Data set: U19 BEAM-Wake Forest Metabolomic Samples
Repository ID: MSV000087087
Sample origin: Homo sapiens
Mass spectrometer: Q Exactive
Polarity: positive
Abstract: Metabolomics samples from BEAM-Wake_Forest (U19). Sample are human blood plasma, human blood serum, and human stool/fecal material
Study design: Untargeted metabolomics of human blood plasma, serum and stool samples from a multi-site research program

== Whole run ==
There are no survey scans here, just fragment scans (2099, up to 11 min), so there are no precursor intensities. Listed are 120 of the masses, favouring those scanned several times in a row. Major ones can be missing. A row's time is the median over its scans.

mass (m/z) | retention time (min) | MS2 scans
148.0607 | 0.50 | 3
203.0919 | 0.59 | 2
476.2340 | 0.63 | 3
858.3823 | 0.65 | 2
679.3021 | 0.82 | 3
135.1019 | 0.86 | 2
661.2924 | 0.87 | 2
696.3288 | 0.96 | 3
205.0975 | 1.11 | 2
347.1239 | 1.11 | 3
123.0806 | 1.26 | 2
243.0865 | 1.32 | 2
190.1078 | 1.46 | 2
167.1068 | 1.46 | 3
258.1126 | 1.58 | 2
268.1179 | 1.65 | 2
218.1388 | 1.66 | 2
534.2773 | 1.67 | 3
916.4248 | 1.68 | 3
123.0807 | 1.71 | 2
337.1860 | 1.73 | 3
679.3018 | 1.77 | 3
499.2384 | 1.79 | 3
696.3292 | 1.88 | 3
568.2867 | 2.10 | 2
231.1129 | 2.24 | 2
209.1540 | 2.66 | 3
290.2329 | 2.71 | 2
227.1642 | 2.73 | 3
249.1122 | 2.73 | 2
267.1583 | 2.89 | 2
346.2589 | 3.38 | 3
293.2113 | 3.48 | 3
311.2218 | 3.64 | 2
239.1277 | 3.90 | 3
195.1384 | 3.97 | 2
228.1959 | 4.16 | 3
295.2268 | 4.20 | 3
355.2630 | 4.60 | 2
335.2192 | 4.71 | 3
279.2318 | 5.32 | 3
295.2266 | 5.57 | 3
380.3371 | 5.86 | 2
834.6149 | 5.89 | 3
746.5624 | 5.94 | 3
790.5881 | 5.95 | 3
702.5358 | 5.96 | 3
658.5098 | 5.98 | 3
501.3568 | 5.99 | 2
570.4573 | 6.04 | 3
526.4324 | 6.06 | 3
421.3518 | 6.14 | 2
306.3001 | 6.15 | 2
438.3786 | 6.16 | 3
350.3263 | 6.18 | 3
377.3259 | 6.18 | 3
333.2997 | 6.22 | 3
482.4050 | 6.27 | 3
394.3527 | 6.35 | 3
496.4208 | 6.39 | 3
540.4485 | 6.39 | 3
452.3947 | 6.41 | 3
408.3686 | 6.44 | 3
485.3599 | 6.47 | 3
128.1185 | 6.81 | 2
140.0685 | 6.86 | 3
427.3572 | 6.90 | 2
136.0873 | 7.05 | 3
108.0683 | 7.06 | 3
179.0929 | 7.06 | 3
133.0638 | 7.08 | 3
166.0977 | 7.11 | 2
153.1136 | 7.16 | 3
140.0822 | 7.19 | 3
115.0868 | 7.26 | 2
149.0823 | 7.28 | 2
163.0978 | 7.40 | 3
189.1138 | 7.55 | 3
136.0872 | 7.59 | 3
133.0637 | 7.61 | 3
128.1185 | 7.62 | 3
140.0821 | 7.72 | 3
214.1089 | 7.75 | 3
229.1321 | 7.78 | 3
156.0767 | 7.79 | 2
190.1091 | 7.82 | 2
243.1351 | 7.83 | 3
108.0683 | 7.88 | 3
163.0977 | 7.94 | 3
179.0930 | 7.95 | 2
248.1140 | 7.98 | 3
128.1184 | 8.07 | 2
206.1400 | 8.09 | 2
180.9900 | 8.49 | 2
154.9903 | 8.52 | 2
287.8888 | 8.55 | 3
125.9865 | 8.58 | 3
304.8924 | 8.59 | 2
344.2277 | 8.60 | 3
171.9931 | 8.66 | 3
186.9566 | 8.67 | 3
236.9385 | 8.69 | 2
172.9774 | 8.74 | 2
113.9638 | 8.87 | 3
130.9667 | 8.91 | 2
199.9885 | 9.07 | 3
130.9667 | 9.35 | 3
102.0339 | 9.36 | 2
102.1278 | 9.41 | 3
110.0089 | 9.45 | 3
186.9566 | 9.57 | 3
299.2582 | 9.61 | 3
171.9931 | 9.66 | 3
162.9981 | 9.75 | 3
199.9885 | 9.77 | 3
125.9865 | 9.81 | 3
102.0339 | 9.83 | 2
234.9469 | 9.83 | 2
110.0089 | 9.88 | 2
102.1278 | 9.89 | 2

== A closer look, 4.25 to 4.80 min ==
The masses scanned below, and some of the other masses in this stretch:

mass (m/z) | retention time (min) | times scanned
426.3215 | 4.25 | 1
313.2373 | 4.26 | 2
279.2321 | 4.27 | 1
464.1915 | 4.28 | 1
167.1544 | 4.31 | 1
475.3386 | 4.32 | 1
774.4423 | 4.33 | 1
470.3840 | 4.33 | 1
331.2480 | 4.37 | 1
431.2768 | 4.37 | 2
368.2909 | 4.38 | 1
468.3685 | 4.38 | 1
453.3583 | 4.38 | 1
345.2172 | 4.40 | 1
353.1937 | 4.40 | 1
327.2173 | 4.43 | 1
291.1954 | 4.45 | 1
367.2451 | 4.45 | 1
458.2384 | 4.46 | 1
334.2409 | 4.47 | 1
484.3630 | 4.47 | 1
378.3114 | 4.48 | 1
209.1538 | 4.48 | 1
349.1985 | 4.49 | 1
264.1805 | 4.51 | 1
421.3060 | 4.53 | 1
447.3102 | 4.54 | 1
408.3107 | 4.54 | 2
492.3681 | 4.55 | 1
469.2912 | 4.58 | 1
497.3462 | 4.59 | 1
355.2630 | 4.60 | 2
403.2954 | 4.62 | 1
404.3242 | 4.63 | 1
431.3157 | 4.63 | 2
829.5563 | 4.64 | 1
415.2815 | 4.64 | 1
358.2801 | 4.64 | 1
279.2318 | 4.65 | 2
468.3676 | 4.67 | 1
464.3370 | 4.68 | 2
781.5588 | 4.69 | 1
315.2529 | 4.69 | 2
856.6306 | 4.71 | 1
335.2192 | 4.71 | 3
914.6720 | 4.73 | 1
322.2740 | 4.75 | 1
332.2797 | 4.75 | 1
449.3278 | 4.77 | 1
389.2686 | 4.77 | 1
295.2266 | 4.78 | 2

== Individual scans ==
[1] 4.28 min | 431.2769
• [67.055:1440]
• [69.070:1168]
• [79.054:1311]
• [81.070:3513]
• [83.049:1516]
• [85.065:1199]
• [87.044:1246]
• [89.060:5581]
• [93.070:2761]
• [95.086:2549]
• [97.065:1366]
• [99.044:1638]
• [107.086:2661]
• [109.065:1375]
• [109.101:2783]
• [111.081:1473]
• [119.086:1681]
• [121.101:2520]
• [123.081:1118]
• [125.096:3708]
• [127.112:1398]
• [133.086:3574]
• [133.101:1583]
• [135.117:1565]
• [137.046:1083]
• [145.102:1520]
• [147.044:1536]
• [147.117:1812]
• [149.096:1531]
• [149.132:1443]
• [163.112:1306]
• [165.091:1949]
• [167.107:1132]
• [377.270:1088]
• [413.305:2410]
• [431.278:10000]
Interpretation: Composition C24H40NaO5+; not identified further.
Peak formulas, by exact mass: 67.055 = C5H7+; 69.070 = C5H9+; 79.054 = C6H7+; 81.070 = C6H9+; 83.049 = C5H7O+; 85.065 = C5H9O+; 87.044 = C4H7O2+; 93.070 = C7H9+; 95.086 = C7H11+; 97.065 = C6H9O+; 99.044 = C5H7O2+; 107.086 = C8H11+; 109.065 = C7H9O+; 109.101 = C8H13+; 111.081 = C7H11O+; 119.086 = C9H11+; 121.101 = C9H13+; 123.081 = C8H11O+; 125.096 = C8H13O+; 127.112 = C8H15O+; 133.101 = C10H13+; 135.117 = C10H15+; 145.102 = C11H13+; 147.044 = C9H7O2+; 147.117 = C11H15+; 149.096 = C10H13O+; 149.132 = C11H17+; 163.112 = C11H15O+; 165.091 = C10H13O2+; 167.107 = C10H15O2+; 377.270 = C23H37O4+ loss of CH3NaO; 431.278 = C24H40NaO5+ precursor

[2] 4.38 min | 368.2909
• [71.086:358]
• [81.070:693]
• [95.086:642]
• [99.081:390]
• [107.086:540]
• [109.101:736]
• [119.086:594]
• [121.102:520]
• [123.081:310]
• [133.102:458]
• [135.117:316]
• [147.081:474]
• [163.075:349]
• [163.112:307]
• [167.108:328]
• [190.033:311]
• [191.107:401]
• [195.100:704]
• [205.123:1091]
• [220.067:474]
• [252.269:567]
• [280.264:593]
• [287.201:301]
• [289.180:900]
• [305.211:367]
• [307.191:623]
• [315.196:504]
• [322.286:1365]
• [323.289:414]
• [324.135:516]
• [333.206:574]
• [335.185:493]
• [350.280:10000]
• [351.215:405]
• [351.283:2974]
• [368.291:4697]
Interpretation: Ion C20H38N3O3+, likely [M+H]+ of C20H37N3O3; structure open.
Peak formulas, by exact mass: 81.070 = C6H9+; 95.086 = C7H11+; 107.086 = C8H11+; 109.101 = C8H13+; 119.086 = C9H11+; 121.102 = C9H13+; 133.102 = C10H13+; 147.081 = C10H11O+; 191.107 = C12H15O2+; 252.269 = C17H34N+ loss of C3H4N2O3; 280.264 = C18H34NO+ loss of C2H4N2O2; 322.286 = C19H36N3O+ loss of CH2O2; 350.280 = C20H36N3O2+ loss of H2O; 368.291 = C20H38N3O3+ precursor
Structure candidates for C20H37N3O3 [M+H]+, most likely first: C=C(CCCO)C1CCC(C)(O)C2CCC(O)(CCNC(=N)NC)C2C1: 0.26; not listed: 0.74

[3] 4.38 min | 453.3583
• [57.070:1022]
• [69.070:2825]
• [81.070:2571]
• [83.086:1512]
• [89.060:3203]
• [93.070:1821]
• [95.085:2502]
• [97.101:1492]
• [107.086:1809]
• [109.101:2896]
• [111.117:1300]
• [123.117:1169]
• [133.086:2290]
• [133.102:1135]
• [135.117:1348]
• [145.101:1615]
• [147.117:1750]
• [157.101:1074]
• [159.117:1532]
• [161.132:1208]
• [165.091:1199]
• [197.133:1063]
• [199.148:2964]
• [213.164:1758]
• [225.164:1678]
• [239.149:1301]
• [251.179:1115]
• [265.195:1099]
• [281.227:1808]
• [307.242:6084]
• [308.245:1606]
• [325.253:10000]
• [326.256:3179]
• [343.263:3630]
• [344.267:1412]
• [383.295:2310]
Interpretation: Composition C27H49O5+; not identified further.
Peak formulas, by exact mass: 57.070 = C4H9+; 69.070 = C5H9+; 81.070 = C6H9+; 83.086 = C6H11+; 93.070 = C7H9+; 95.085 = C7H11+; 97.101 = C7H13+; 107.086 = C8H11+; 109.101 = C8H13+; 111.117 = C8H15+; 123.117 = C9H15+; 133.102 = C10H13+; 135.117 = C10H15+; 145.101 = C11H13+; 147.117 = C11H15+; 157.101 = C12H13+; 159.117 = C12H15+; 161.132 = C12H17+; 165.091 = C10H13O2+; 197.133 = C15H17+; 199.148 = C15H19+; 213.164 = C16H21+; 225.164 = C17H21+; 383.295 = C26H39O2+

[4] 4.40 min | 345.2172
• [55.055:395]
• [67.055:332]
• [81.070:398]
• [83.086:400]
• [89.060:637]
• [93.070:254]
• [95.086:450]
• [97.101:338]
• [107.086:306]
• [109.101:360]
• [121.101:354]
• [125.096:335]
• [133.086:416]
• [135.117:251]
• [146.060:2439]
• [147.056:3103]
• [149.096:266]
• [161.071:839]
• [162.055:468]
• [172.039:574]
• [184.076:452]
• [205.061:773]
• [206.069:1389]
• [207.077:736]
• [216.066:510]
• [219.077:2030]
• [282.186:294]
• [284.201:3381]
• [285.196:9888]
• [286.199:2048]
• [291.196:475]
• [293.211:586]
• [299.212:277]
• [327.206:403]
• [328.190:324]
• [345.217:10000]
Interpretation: Ion C20H29N2O3+, likely [M+H]+ of C20H28N2O3; structure open.
Peak formulas, by exact mass: 81.070 = C6H9+; 83.086 = C6H11+; 95.086 = C7H11+; 146.060 = C9H8NO+ loss of C11H21NO2; 147.056 = C8H7N2O+ loss of C12H22O2; 161.071 = C9H9N2O+ loss of C11H20O2; 162.055 = C9H8NO2+ loss of C11H21NO; 172.039 = C10H6NO2+ loss of C10H23NO; 184.076 = C12H10NO+ loss of C8H19NO2; 205.061 = C10H9N2O3+ loss of C10H20; 206.069 = C10H10N2O3+•; 207.077 = C10H11N2O3+ loss of C10H18; 216.066 = C12H10NO3+ loss of C8H19N; 219.077 = C11H11N2O3+ loss of C9H18; 284.201 = C19H26NO+ loss of CH3NO2; 285.196 = C18H25N2O+ loss of C2H4O2; 291.196 = C18H27O3+ loss of C2H2N2; 345.217 = C20H29N2O3+ precursor

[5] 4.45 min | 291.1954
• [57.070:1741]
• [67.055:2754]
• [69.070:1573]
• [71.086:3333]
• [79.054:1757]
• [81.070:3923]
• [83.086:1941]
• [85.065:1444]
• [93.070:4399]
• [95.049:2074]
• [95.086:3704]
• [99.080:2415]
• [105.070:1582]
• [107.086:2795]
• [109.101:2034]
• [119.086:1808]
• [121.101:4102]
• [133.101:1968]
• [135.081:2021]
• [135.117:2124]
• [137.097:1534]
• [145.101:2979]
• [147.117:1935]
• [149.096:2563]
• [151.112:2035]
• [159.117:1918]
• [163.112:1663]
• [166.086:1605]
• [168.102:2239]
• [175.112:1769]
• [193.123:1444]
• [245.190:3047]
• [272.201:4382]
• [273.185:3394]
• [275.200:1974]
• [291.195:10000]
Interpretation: Composition C18H27O3+; not identified further.
Peak formulas, by exact mass: 57.070 = C4H9+; 67.055 = C5H7+; 69.070 = C5H9+; 71.086 = C5H11+; 79.054 = C6H7+; 81.070 = C6H9+; 83.086 = C6H11+; 85.065 = C5H9O+; 93.070 = C7H9+ loss of C11H18O3; 95.049 = C6H7O+ loss of C12H20O2; 95.086 = C7H11+ loss of C11H16O3; 99.080 = C6H11O+ loss of C12H16O2; 105.070 = C8H9+ loss of C10H18O3; 107.086 = C8H11+ loss of C10H16O3; 109.101 = C8H13+ loss of C10H14O3; 119.086 = C9H11+ loss of C9H16O3; 121.101 = C9H13+ loss of C9H14O3; 133.101 = C10H13+ loss of C8H14O3; 135.081 = C9H11O+ loss of C9H16O2; 135.117 = C10H15+ loss of C8H12O3; 137.097 = C9H13O+ loss of C9H14O2; 145.101 = C11H13+ loss of C7H14O3; 147.117 = C11H15+ loss of C7H12O3; 149.096 = C10H13O+ loss of C8H14O2; 151.112 = C10H15O+ loss of C8H12O2; 159.117 = C12H15+ loss of C6H12O3; 163.112 = C11H15O+ loss of C7H12O2; 175.112 = C12H15O+ loss of C6H12O2; 193.123 = C12H17O2+ loss of C6H10O; 245.190 = C17H25O+ loss of CH2O2; 273.185 = C18H25O2+ loss of H2O; 291.195 = C18H27O3+ precursor

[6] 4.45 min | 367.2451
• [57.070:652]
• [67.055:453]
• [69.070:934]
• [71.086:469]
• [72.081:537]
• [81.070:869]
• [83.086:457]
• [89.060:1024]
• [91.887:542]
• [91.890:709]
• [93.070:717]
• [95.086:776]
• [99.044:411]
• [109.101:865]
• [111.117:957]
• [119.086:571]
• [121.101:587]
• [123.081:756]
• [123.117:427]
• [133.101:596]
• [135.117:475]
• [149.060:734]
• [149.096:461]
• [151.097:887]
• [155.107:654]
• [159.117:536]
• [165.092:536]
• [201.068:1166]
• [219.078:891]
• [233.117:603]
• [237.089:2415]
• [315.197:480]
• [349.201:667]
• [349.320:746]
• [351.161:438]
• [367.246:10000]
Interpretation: Composition C19H36NaO5+; not identified further. Another ion of the same compound would help confirm this.
Peak formulas, by exact mass: 57.070 = C4H9+; 67.055 = C5H7+; 69.070 = C5H9+; 71.086 = C5H11+; 81.070 = C6H9+; 83.086 = C6H11+; 93.070 = C7H9+; 95.086 = C7H11+; 99.044 = C5H7O2+; 109.101 = C8H13+; 111.117 = C8H15+; 119.086 = C9H11+; 121.101 = C9H13+; 123.081 = C8H11O+; 123.117 = C9H15+; 133.101 = C10H13+; 135.117 = C10H15+; 149.060 = C9H9O2+; 149.096 = C10H13O+; 151.097 = C6H15O4+; 155.107 = C9H15O2+; 159.117 = C12H15+; 165.092 = C10H13O2+; 367.246 = C19H36NaO5+ precursor

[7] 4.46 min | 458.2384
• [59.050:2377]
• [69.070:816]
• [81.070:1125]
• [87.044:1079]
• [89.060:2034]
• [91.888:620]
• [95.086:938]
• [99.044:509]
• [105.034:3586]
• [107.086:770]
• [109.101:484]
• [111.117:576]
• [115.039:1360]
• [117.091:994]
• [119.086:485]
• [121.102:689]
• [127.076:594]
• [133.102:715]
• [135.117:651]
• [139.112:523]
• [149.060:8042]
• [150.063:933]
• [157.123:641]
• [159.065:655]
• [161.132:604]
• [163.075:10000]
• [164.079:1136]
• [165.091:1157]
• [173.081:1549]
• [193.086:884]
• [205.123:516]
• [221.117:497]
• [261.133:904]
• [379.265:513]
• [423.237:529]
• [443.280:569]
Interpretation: Ion C22H36NO9+, likely [M+NH4]+ of C22H32O9; structure open.
Peak formulas, by exact mass: 59.050 = C3H7O+; 69.070 = C5H9+; 81.070 = C6H9+; 87.044 = C4H7O2+; 89.060 = C4H9O2+; 95.086 = C7H11+; 99.044 = C5H7O2+; 105.034 = C7H5O+; 107.086 = C8H11+; 109.101 = C8H13+; 111.117 = C8H15+; 115.039 = C5H7O3+; 117.091 = C6H13O2+; 119.086 = C9H11+; 121.102 = C9H13+; 127.076 = C7H11O2+; 133.102 = C10H13+; 135.117 = C10H15+; 139.112 = C9H15O+; 149.060 = C9H9O2+; 157.123 = C9H17O2+; 159.065 = C7H11O4+; 161.132 = C12H17+; 163.075 = C10H11O2+; 165.091 = C10H13O2+; 173.081 = C8H13O4+; 193.086 = C11H13O3+; 205.123 = C13H17O2+; 221.117 = C13H17O3+; 261.133 = C12H21O6+ loss of C10H15NO3

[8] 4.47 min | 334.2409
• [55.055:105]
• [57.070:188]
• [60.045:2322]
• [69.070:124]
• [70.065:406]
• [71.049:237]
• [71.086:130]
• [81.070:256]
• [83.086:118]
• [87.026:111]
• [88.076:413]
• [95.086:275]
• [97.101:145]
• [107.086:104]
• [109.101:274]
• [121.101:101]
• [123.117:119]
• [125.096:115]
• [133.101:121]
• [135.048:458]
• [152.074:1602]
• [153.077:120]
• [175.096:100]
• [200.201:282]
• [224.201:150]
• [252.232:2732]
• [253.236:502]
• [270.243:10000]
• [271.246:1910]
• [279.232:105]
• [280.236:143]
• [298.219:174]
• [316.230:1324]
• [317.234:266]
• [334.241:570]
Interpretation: Ion C17H36NO3S+, likely [M+H]+ of C17H35NO3S; structure open.
Peak formulas, by exact mass: 60.045 = C2H6NO+; 70.065 = C4H8N+; 88.076 = C4H10NO+; 135.048 = C5H11O2S+ loss of C12H25NO; 152.074 = C5H14NO2S+ loss of C12H22O; 252.232 = C16H30NO+; 270.243 = C16H32NO2+ loss of CH4OS; 316.230 = C17H34NO2S+ loss of H2O; 334.241 = C17H36NO3S+ precursor
Structure candidates for C17H35NO3S [M+H]+, most likely first: CCCCCCCCCCCC(=O)NC(CO)CCS(C)=O (in silico): 0.19; not listed: 0.81

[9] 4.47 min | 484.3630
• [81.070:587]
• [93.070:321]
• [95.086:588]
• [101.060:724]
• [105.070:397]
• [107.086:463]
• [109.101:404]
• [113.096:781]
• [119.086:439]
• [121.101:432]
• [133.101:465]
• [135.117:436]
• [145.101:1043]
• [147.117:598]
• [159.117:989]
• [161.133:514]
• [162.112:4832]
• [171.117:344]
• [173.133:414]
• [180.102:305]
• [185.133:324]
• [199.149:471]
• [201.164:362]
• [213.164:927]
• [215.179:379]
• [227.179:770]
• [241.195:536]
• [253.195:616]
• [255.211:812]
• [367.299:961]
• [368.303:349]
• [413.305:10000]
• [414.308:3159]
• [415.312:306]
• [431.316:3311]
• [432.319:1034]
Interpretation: Composition C27H50NO6+; not identified further. Class: Steroids and steroid derivatives.
Peak formulas, by exact mass: 81.070 = C6H9+; 95.086 = C7H11+; 101.060 = C5H9O2+; 107.086 = C8H11+; 109.101 = C8H13+; 113.096 = C7H13O+; 119.086 = C9H11+; 121.101 = C9H13+; 133.101 = C10H13+; 135.117 = C10H15+; 145.101 = C11H13+; 147.117 = C11H15+; 159.117 = C12H15+; 161.133 = C12H17+; 162.112 = C7H16NO3+; 173.133 = C13H17+; 199.149 = C15H19+; 213.164 = C16H21+; 227.179 = C17H23+; 241.195 = C18H25+; 253.195 = C19H25+; 255.211 = C19H27+; 367.299 = C26H39O+; 413.305 = C27H41O3+; 431.316 = C27H43O4+ loss of 2 H2O + NH3

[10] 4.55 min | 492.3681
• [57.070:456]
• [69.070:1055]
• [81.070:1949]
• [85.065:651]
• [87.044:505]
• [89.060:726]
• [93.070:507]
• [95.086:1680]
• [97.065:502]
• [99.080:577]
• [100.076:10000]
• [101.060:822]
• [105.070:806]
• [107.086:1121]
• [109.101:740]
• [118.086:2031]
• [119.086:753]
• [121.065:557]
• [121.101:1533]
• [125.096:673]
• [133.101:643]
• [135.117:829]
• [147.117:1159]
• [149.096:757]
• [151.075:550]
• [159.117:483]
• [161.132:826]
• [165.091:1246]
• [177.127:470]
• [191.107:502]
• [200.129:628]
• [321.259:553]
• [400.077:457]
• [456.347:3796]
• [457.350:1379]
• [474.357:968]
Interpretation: Tentatively Val-DCA, CC(C)C(NC(=O)CCC(C)C1CCC2C3CCC4CC(O)CCC4(C)C3CC(O)C12C)C(=O)O or a related isomer (C29H49NO5, [M+H]+). Class: Steroids and steroid derivatives.
Peak formulas, by exact mass: 57.070 = C4H9+; 69.070 = C5H9+; 81.070 = C6H9+; 85.065 = C5H9O+; 87.044 = C4H7O2+; 93.070 = C7H9+; 95.086 = C7H11+; 97.065 = C6H9O+; 99.080 = C6H11O+; 100.076 = C5H10NO+; 101.060 = C5H9O2+; 105.070 = C8H9+; 107.086 = C8H11+; 109.101 = C8H13+; 118.086 = C5H12NO2+; 119.086 = C9H11+; 121.065 = C8H9O+; 121.101 = C9H13+; 125.096 = C8H13O+; 133.101 = C10H13+; 135.117 = C10H15+; 147.117 = C11H15+; 149.096 = C10H13O+; 151.075 = C9H11O2+; 159.117 = C12H15+; 161.132 = C12H17+; 165.091 = C10H13O2+; 177.127 = C12H17O+; 191.107 = C12H15O2+; 200.129 = C10H18NO3+; 456.347 = C29H46NO3+ loss of 2 H2O; 474.357 = C29H48NO4+ loss of H2O

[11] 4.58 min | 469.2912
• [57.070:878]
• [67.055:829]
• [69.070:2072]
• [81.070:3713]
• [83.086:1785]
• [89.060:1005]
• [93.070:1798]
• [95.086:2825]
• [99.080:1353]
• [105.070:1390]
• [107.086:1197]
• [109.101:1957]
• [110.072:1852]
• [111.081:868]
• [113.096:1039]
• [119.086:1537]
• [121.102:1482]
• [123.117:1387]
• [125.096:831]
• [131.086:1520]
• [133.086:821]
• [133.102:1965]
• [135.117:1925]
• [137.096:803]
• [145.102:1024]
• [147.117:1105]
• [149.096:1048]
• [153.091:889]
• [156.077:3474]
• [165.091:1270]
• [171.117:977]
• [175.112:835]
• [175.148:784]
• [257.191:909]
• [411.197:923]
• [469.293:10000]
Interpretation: Fragments with one fitting formula: 171.117 C13H15+, 165.091 C10H13O2+, 156.077 C6H10N3O2+, 153.091 C9H13O2+, 149.096 C10H13O+, 147.117 C11H15+, 145.102 C11H13+, 137.096 C9H13O+, 135.117 C10H15+, 133.102 C10H13+, 133.086 C6H13O3+, 131.086 C10H11+, 125.096 C8H13O+, 123.117 C9H15+, 121.102 C9H13+, 119.086 C9H11+, 113.096 C7H13O+, 111.081 C7H11O+, 110.072 C5H8N3+, 109.101 C8H13+, 107.086 C8H11+, 105.070 C8H9+, 99.080 C6H11O+, 95.086 C7H11+, 93.070 C7H9+, 89.060 C4H9O2+, 83.086 C6H11+, 81.070 C6H9+, 69.070 C5H9+, 67.055 C5H7+, 57.070 C4H9+. Formula: undetermined. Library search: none.

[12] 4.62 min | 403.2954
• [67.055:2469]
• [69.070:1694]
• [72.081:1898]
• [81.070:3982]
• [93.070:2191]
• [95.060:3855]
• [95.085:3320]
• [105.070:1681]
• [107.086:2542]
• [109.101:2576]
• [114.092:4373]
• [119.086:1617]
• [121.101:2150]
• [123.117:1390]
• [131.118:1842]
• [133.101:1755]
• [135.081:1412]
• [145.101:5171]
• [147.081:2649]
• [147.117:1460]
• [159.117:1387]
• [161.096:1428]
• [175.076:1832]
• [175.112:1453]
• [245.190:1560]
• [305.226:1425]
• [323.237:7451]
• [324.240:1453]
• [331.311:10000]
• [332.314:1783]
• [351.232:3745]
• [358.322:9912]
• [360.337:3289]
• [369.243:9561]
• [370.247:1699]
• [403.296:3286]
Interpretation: Ion formula probably C24H39N2O3+. Another ion of the same compound would help confirm this.
Peak formulas, by exact mass: 67.055 = C5H7+; 69.070 = C5H9+; 72.081 = C4H10N+; 81.070 = C6H9+; 93.070 = C7H9+; 95.060 = C5H7N2+; 95.085 = C7H11+; 105.070 = C8H9+; 107.086 = C8H11+; 109.101 = C8H13+; 114.092 = C6H12NO+; 119.086 = C9H11+; 121.101 = C9H13+; 123.117 = C9H15+; 131.118 = C6H15N2O+; 133.101 = C10H13+; 135.081 = C9H11O+; 145.101 = C11H13+; 147.081 = C10H11O+; 147.117 = C11H15+; 159.117 = C12H15+; 161.096 = C11H13O+; 175.076 = C11H11O2+; 175.112 = C12H15O+; 245.190 = C17H25O+ loss of C7H14N2O2; 305.226 = C23H29+; 323.237 = C23H31O+; 331.311 = C22H39N2+ loss of C2O3; 403.296 = C24H39N2O3+ precursor

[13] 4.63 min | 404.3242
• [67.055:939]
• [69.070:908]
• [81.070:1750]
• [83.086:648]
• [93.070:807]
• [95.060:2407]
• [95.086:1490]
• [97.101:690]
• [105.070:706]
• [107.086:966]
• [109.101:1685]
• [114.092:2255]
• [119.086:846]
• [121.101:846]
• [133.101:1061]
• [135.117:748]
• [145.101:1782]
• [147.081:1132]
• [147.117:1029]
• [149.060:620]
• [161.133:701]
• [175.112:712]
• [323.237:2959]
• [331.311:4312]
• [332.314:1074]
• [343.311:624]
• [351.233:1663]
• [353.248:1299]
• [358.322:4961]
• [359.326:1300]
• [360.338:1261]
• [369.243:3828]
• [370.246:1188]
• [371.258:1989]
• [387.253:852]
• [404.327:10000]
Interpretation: Fragments with one fitting formula: 161.133 C12H17+, 147.117 C11H15+, 145.101 C11H13+, 135.117 C10H15+, 133.101 C10H13+, 121.101 C9H13+, 119.086 C9H11+, 114.092 C6H12NO+, 109.101 C8H13+, 107.086 C8H11+, 105.070 C8H9+, 97.101 C7H13+, 95.086 C7H11+, 95.060 C5H7N2+, 93.070 C7H9+, 83.086 C6H11+, 81.070 C6H9+, 69.070 C5H9+, 67.055 C5H7+. Formula: undetermined. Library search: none.

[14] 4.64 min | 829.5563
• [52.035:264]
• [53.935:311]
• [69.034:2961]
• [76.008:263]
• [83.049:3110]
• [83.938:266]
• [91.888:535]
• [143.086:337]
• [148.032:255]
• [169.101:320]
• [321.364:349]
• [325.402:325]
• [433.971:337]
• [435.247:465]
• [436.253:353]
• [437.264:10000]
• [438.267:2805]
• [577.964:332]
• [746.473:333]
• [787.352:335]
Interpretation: Fragments with one fitting formula: 83.049 C5H7O+, 69.034 C4H5O+. Formula: undetermined. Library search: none.

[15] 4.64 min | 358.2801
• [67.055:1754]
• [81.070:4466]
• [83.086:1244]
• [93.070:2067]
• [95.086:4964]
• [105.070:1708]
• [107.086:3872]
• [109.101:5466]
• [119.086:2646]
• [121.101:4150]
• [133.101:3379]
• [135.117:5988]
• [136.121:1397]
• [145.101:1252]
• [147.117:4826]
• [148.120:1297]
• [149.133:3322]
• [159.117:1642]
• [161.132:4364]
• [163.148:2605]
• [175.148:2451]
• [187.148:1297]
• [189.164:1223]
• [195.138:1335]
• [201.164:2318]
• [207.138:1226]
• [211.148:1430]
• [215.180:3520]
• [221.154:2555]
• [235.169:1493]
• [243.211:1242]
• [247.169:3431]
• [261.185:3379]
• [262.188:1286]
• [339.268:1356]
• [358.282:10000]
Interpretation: Fragments with one fitting formula: 149.133 C11H17+, 147.117 C11H15+, 145.101 C11H13+, 135.117 C10H15+, 133.101 C10H13+, 121.101 C9H13+, 119.086 C9H11+, 109.101 C8H13+, 107.086 C8H11+, 105.070 C8H9+, 95.086 C7H11+, 93.070 C7H9+, 83.086 C6H11+, 81.070 C6H9+, 67.055 C5H7+. Formula: undetermined. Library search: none.

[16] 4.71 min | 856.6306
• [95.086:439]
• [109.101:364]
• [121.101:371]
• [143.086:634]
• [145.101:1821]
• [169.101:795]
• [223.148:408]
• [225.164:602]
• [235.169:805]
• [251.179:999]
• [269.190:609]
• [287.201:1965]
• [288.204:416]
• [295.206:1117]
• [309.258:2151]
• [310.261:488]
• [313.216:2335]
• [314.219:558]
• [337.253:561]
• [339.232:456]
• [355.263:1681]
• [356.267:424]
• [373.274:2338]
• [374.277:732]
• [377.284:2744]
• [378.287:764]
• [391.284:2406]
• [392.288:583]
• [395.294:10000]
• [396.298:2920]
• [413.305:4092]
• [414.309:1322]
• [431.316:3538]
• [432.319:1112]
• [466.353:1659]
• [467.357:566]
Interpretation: Fragments with one fitting formula: 169.101 C13H13+, 145.101 C11H13+, 143.086 C11H11+. Formula: undetermined. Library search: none.

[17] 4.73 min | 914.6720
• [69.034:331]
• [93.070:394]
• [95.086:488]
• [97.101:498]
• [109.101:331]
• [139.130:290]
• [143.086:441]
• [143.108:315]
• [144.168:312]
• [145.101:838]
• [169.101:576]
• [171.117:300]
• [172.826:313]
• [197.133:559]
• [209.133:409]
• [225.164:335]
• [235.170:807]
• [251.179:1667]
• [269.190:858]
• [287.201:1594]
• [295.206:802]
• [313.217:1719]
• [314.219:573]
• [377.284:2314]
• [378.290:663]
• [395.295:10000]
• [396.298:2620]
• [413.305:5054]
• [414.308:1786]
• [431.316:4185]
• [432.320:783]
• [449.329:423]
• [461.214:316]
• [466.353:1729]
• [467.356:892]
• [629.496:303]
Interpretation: Ion C54H92NO10+, likely [2M+NH4]+ of C27H44O5; structure open. Another ion of the same compound would help confirm this.
Peak formulas, by exact mass: 95.086 = C7H11+; 97.101 = C7H13+; 143.086 = C11H11+; 145.101 = C11H13+; 169.101 = C13H13+; 197.133 = C15H17+; 209.133 = C16H17+; 235.170 = C15H23O2+; 251.179 = C19H23+; 269.190 = C19H25O+; 287.201 = C19H27O2+; 295.206 = C21H27O+; 313.217 = C21H29O2+; 377.284 = C27H37O+; 395.295 = C27H39O2+; 413.305 = C27H41O3+; 431.316 = C27H43O4+; 466.353 = C27H48NO5+

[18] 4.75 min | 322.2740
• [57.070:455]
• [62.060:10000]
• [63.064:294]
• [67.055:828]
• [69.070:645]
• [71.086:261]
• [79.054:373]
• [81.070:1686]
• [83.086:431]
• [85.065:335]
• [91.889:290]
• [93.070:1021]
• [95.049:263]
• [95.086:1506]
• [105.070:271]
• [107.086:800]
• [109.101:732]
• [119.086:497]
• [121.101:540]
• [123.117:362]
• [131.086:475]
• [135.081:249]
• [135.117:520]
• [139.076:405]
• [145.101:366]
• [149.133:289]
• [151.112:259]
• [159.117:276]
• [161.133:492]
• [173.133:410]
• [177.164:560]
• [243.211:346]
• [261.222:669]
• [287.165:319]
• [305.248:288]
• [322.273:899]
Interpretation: Tentatively the lipid NAE 18:3 (C20H35NO2, [M+H]+).
Peak formulas, by exact mass: 57.070 = C4H9+; 62.060 = C2H8NO+; 67.055 = C5H7+; 69.070 = C5H9+; 81.070 = C6H9+; 83.086 = C6H11+; 93.070 = C7H9+; 95.086 = C7H11+; 107.086 = C8H11+; 109.101 = C8H13+; 119.086 = C9H11+; 121.101 = C9H13+; 131.086 = C10H11+; 135.117 = C10H15+ loss of C10H21NO2; 139.076 = C8H11O2+ loss of C12H25N; 161.133 = C12H17+ loss of C8H19NO2; 173.133 = C13H17+; 177.164 = C13H21+ loss of C7H15NO2; 261.222 = C18H29O+ loss of C2H7NO; 322.273 = C20H36NO2+ precursor

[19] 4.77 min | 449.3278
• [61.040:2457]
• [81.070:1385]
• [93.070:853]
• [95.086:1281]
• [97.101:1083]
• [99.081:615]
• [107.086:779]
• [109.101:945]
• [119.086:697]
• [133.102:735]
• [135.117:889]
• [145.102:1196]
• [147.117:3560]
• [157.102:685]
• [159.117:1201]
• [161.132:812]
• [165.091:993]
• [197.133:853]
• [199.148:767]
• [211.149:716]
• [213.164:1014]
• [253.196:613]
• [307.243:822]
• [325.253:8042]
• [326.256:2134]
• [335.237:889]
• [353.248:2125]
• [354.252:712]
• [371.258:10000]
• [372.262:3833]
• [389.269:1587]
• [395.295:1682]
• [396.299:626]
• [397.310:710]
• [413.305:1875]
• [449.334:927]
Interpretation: Ion formula probably C27H45O5+.
Peak formulas, by exact mass: 81.070 = C6H9+; 93.070 = C7H9+; 95.086 = C7H11+; 97.101 = C7H13+; 99.081 = C6H11O+; 107.086 = C8H11+; 109.101 = C8H13+; 119.086 = C9H11+; 133.102 = C10H13+; 135.117 = C10H15+; 145.102 = C11H13+; 147.117 = C11H15+; 157.102 = C12H13+; 159.117 = C12H15+; 161.132 = C12H17+; 165.091 = C10H13O2+; 197.133 = C15H17+; 199.148 = C15H19+; 211.149 = C16H19+; 213.164 = C16H21+; 335.237 = C24H31O+; 353.248 = C24H33O2+; 371.258 = C24H35O3+; 389.269 = C24H37O4+ loss of C3H8O; 395.295 = C27H39O2+ loss of 3 H2O; 413.305 = C27H41O3+ loss of 2 H2O

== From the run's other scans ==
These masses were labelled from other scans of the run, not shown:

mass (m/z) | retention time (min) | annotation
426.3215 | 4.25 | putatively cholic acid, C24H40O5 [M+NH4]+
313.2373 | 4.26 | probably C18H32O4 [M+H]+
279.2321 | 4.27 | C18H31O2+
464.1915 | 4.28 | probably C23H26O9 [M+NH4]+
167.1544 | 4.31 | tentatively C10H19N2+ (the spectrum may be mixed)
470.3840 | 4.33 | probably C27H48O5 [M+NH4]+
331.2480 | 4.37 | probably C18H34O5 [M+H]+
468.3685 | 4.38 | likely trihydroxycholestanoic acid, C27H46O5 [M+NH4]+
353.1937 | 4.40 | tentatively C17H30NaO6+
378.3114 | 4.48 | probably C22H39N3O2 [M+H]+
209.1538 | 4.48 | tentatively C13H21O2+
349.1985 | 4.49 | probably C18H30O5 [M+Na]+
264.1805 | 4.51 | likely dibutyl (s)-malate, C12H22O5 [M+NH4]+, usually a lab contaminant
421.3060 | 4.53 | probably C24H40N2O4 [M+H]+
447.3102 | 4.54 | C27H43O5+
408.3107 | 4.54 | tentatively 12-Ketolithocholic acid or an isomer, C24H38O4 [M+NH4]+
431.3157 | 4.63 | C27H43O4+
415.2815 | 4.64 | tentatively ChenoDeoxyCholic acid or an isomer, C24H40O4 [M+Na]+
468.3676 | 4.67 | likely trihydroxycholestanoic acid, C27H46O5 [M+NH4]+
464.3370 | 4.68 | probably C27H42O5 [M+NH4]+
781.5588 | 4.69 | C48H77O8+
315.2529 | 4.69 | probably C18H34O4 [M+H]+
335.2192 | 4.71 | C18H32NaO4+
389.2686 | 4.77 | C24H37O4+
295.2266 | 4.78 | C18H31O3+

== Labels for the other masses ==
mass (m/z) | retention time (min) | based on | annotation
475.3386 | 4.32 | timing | probably [M+Na]+ of the molecule that gives 470.3840 (C27H48O5)
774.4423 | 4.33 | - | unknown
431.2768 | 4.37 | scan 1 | C24H40NaO5+
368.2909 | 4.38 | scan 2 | probably C20H37N3O3 [M+H]+
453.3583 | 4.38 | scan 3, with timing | probably [M+H]+ of the molecule that gives 470.3840 (C27H48O5)
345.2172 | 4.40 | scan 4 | probably C20H28N2O3 [M+H]+
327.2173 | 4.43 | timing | probably [M+H]+ of the molecule that gives 349.1985 (C18H30O5)
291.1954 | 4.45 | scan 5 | C18H27O3+
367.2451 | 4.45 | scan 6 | probably C19H36NaO5+
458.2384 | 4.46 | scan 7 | probably C22H32O9 [M+NH4]+
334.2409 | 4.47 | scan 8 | probably C17H35NO3S [M+H]+
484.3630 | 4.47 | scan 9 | C27H50NO6+
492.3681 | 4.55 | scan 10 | tentatively Val-DCA or an isomer, C29H49NO5 [M+H]+
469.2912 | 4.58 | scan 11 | unknown
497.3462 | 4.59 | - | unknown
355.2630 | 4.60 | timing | probably [M+H-2H2O]+ of the molecule that gives 408.3107 (tentatively 12-Ketolithocholic acid or an isomer)
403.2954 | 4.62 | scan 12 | tentatively C24H39N2O3+
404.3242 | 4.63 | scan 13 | unknown
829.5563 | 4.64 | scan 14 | unknown
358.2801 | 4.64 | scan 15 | unknown
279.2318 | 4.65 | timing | probably [M+H-2H2O]+ of the molecule that gives 315.2529 (C18H34O4)
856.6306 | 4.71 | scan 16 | unknown
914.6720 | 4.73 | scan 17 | probably C27H44O5 [2M+NH4]+
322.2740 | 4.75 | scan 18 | tentatively NAE 18:3, C20H35NO2 [M+H]+
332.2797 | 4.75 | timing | probably [M+NH4]+ of the molecule that gives 315.2529 (C18H34O4)
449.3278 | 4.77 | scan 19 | tentatively C27H45O5+

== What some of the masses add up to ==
- At 4.33 min, 3 masses probably come from one molecule, C27H48O5: 470.3840 [M+NH4]+, 453.3583 [M+H]+ and 475.3386 [M+Na]+.
- At 4.49 min, 2 masses probably come from one molecule, C18H30O5: 349.1985 [M+Na]+ and 327.2173 [M+H]+.
- At 4.54 min, 2 masses probably come from one molecule, tentatively 12-Ketolithocholic acid or an isomer (C24H38O4): 408.3107 [M+NH4]+ and 355.2630 [M+H-2H2O]+.
- At 4.69 min, 3 masses probably come from one molecule, C18H34O4: 315.2529 [M+H]+, 332.2797 [M+NH4]+ and 279.2318 [M+H-2H2O]+.